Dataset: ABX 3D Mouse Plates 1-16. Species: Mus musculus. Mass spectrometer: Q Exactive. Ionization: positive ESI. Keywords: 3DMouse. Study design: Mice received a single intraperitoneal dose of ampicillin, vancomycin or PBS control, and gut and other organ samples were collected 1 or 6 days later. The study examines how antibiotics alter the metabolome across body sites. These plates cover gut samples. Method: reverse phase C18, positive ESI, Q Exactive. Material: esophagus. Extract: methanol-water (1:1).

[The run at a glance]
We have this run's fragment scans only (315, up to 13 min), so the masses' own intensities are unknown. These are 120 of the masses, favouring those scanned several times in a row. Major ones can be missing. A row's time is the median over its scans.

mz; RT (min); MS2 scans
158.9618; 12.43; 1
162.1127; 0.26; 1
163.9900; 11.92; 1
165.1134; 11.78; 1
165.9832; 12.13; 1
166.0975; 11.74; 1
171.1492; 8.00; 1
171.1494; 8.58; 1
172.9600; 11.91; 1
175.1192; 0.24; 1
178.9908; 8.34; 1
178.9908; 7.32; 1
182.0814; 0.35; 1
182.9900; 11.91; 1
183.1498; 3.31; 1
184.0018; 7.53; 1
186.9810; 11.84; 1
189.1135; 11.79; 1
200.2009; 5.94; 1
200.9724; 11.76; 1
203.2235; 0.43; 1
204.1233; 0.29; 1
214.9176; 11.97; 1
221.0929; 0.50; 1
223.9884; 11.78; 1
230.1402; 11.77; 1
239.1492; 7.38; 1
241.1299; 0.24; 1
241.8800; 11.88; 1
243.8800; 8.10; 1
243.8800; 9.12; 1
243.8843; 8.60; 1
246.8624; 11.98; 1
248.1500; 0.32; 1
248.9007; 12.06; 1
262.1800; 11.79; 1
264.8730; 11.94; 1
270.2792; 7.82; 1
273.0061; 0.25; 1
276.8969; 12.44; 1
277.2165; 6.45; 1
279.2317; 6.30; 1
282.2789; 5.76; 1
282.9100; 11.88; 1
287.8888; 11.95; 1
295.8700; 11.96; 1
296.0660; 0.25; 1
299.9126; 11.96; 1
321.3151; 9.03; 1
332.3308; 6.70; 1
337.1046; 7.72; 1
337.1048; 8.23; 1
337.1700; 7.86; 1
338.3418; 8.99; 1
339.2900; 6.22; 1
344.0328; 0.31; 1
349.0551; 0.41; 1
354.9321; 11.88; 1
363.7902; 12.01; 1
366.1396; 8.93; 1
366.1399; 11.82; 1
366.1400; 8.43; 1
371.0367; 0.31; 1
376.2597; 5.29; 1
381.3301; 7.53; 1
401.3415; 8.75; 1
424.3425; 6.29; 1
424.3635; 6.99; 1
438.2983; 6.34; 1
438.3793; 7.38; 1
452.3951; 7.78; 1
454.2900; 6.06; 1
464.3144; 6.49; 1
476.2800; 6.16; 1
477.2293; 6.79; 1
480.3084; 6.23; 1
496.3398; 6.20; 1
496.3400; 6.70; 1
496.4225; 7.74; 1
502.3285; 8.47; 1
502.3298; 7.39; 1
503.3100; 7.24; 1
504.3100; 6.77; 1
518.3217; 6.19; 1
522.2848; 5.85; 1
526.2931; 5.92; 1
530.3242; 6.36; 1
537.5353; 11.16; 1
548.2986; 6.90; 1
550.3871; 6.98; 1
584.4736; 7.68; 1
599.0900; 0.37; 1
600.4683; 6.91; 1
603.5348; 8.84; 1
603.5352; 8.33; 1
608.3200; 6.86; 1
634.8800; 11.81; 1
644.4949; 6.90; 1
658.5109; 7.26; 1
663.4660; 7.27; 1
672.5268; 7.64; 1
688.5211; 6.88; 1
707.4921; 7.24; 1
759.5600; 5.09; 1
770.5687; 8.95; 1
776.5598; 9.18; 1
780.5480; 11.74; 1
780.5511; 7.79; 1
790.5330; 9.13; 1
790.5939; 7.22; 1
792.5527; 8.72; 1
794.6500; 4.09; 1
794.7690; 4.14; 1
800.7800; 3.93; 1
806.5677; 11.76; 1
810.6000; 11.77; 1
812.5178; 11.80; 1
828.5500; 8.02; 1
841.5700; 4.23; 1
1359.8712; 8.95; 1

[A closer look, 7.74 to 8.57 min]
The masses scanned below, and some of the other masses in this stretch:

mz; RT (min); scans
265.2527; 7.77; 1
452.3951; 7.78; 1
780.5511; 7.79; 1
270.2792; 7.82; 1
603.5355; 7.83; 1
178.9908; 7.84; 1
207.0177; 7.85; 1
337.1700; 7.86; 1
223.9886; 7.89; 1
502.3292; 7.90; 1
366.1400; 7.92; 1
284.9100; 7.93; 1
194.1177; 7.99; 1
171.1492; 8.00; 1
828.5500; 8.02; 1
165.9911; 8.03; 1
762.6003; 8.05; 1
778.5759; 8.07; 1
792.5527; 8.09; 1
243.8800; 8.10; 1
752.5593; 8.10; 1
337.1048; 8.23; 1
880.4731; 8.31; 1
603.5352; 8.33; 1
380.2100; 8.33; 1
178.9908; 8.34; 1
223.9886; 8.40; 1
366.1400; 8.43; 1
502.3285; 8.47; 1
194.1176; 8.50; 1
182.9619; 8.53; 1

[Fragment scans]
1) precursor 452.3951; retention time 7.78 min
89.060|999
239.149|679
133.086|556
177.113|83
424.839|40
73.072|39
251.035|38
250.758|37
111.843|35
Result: Likely CCCCCCCCCCCCCCOCCOCCOCCOCCOCCO or a close isomer (C24H50O6, [M+NH4]+). Estimated probability 0.74. Likely class: Organooxygen compounds.
Peak assignments: 239.149 C10H23O6+

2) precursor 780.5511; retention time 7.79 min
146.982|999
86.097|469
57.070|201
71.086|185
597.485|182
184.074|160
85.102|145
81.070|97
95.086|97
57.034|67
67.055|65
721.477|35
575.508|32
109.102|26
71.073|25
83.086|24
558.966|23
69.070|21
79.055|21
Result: C42H80NNaO8P+; most likely C42H80NO8P as [M+Na]+. No structure assigned. Estimated probability 0.88. Likely class: Glycerophospholipids.
Peak assignments: 57.034 C3H5O+; 57.070 C4H9+; 67.055 C5H7+; 71.086 C5H11+; 81.070 C6H9+; 85.102 C6H13+; 86.097 C5H12N+; 95.086 C7H11+; 146.982 C2H5NaO4P+

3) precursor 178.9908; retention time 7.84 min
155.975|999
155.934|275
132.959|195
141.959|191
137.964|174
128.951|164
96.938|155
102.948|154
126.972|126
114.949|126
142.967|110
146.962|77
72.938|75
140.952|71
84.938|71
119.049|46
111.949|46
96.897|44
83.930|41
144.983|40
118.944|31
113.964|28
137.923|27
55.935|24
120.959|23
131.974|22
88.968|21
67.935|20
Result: Reads as inorganic or metal-containing ion. Estimated probability 0.80.

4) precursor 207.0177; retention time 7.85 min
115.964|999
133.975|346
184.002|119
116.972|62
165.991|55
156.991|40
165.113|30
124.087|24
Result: Reads as inorganic or metal-containing ion. This scan alone may not settle the call. Estimated probability 0.78.

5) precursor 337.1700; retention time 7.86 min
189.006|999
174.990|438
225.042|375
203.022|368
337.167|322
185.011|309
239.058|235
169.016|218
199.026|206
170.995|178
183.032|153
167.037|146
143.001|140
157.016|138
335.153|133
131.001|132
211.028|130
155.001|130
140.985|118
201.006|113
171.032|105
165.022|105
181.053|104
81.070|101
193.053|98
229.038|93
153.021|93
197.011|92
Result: Reads as nickel adduct ion (NiC15H35O2S+). Estimated probability 0.66.

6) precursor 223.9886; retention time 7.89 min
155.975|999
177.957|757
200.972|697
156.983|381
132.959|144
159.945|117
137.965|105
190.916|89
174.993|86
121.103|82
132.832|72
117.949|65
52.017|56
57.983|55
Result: Reads as inorganic or metal-containing ion. Estimated probability 0.80.

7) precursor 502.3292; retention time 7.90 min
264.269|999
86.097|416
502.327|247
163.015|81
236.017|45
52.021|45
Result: Low-mass fragments fit 86.097 C5H12N+. Commonly read as 86.097 (leucine or isoleucine immonium), though other structures fit. Tentative formulas, best first: C24H50NNaO6P+, score 0.25.

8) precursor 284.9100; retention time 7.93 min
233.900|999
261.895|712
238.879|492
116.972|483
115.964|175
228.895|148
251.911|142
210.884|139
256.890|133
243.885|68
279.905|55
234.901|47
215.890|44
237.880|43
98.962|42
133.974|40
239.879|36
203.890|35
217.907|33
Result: Reads as inorganic or metal-containing ion. Estimated probability 0.80.

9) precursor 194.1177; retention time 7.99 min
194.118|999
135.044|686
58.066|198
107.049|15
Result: Tentatively (4-carboxyphenyl)methyl-trimethylazanium, C[N+](C)(C)Cc1ccc(C(=O)O)cc1 (C11H16NO2, [M]+). Estimated probability 0.58.
Peak assignments: 58.066 C3H8N+; 135.044 C8H7O2+ (C3H9N lost); 194.118 C11H16NO2+ precursor
Chance of each structure for C11H16NO2 [M]+: 58% (4-carboxyphenyl)methyl-trimethylazanium, C[N+](C)(C)Cc1ccc(C(=O)O)cc1; 6% (3-carboxyphenyl)methyl-trimethylazanium, C[N+](C)(C)Cc1cccc(C(=O)O)c1; 36% none of these

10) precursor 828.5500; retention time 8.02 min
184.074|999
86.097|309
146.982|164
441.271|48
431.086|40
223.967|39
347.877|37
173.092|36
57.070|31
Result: Probably PC 40:9, C48H78NO8P, as [M+H]+. Estimated probability 0.85.
Peak assignments: 86.097 C5H12N+; 184.074 C5H15NO4P+

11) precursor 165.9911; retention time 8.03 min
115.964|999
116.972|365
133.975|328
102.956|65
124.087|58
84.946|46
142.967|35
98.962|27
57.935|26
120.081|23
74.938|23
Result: Reads as inorganic or metal-containing ion. Estimated probability 0.80.

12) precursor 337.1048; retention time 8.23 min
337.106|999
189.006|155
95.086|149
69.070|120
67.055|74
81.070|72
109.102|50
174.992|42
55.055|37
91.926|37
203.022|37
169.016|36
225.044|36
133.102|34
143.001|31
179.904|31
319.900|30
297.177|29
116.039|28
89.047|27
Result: C18H18NaO5+; most likely C18H18O5 as [M+Na]+. No structure assigned. This scan alone may not settle the call. Estimated probability 0.76.
Peak assignments: 55.055 C4H7+; 67.055 C5H7+; 69.070 C5H9+; 81.070 C6H9+; 95.086 C7H11+; 109.102 C8H13+; 133.102 C10H13+; 337.106 C18H18NaO5+ precursor

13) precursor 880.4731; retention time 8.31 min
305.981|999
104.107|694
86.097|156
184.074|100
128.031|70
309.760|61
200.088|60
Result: Low-mass fragments fit 104.107 C5H14NO+, 86.097 C5H12N+. Commonly read as 104.107 (choline), though other structures fit.

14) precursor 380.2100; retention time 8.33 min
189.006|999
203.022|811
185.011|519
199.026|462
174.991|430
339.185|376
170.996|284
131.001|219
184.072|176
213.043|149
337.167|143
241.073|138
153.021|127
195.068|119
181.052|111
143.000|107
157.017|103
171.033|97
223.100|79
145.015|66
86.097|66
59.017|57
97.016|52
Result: Reads as metal adduct ion. Estimated probability 0.87.

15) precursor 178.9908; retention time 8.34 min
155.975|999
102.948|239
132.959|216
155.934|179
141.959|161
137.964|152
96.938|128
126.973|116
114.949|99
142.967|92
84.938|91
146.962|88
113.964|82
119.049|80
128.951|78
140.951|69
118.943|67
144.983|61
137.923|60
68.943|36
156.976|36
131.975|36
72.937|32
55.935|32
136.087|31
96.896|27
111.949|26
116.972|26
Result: Reads as inorganic or metal-containing ion. Estimated probability 0.80.

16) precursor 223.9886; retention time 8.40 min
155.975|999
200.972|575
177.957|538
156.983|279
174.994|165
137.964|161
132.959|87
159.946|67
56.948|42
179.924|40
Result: Reads as inorganic or metal-containing ion. Estimated probability 0.80.

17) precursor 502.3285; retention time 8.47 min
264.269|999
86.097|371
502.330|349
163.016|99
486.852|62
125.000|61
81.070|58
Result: Low-mass fragments fit 86.097 C5H12N+, 81.070 C6H9+. Commonly read as 86.097 (leucine or isoleucine immonium), though other structures fit. Tentative formulas, best first: C26H49NO6P+, score 0.40.

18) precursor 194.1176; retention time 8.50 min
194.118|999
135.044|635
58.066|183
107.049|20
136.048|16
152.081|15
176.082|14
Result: Tentatively (4-carboxyphenyl)methyl-trimethylazanium, C[N+](C)(C)Cc1ccc(C(=O)O)cc1 (C11H16NO2, [M]+). Estimated probability 0.58.
Peak assignments: 58.066 C3H8N+; 135.044 C8H7O2+ (C3H9N lost); 194.118 C11H16NO2+ precursor
Chance of each structure for C11H16NO2 [M]+: 58% (4-carboxyphenyl)methyl-trimethylazanium, C[N+](C)(C)Cc1ccc(C(=O)O)cc1; 6% (3-carboxyphenyl)methyl-trimethylazanium, C[N+](C)(C)Cc1cccc(C(=O)O)c1; 36% none of these

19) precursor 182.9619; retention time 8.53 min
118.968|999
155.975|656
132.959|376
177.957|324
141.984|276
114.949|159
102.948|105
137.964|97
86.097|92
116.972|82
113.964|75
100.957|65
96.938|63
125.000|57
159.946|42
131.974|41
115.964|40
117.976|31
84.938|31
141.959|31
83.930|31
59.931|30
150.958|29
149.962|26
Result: Reads as inorganic or metal-containing ion. Estimated probability 0.80.

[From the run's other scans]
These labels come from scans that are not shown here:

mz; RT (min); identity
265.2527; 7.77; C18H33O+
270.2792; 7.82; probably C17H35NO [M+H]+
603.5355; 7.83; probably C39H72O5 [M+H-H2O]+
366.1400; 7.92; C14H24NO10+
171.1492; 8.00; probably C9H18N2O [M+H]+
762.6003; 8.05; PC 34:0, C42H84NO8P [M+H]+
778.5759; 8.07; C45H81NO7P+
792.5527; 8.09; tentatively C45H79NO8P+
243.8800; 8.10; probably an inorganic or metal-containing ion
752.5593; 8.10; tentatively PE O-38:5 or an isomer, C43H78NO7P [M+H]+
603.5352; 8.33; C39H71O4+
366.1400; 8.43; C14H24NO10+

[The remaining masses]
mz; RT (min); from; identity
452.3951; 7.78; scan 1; likely CCCCCCCCCCCCCCOCCOCCOCCOCCOCCO or an isomer, C24H50O6 [M+NH4]+, usually a lab contaminant
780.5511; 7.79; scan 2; probably C42H80NO8P [M+Na]+
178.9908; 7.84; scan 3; probably an inorganic or metal-containing ion
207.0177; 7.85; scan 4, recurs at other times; probably an inorganic or metal-containing ion (perhaps background, or a peak's tail)
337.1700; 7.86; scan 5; probably a nickel adduct ion
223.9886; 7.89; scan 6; probably an inorganic or metal-containing ion
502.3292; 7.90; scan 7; no label
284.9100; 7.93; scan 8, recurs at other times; probably an inorganic or metal-containing ion (perhaps background, or a peak's tail)
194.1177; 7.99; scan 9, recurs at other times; tentatively (4-carboxyphenyl)methyl-trimethylazanium, C11H16NO2 [M]+, usually a lab contaminant (perhaps background, or a peak's tail)
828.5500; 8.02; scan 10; likely PC 40:9, C48H78NO8P [M+H]+
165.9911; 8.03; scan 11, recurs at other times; probably an inorganic or metal-containing ion (perhaps background, or a peak's tail)
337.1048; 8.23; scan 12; probably C18H18O5 [M+Na]+
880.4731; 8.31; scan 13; no label
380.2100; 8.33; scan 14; probably a metal adduct ion
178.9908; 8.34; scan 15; probably an inorganic or metal-containing ion
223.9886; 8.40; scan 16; probably an inorganic or metal-containing ion
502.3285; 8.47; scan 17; no label
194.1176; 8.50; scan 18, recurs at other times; tentatively (4-carboxyphenyl)methyl-trimethylazanium, C11H16NO2 [M]+, usually a lab contaminant (perhaps background, or a peak's tail)
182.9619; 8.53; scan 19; probably an inorganic or metal-containing ion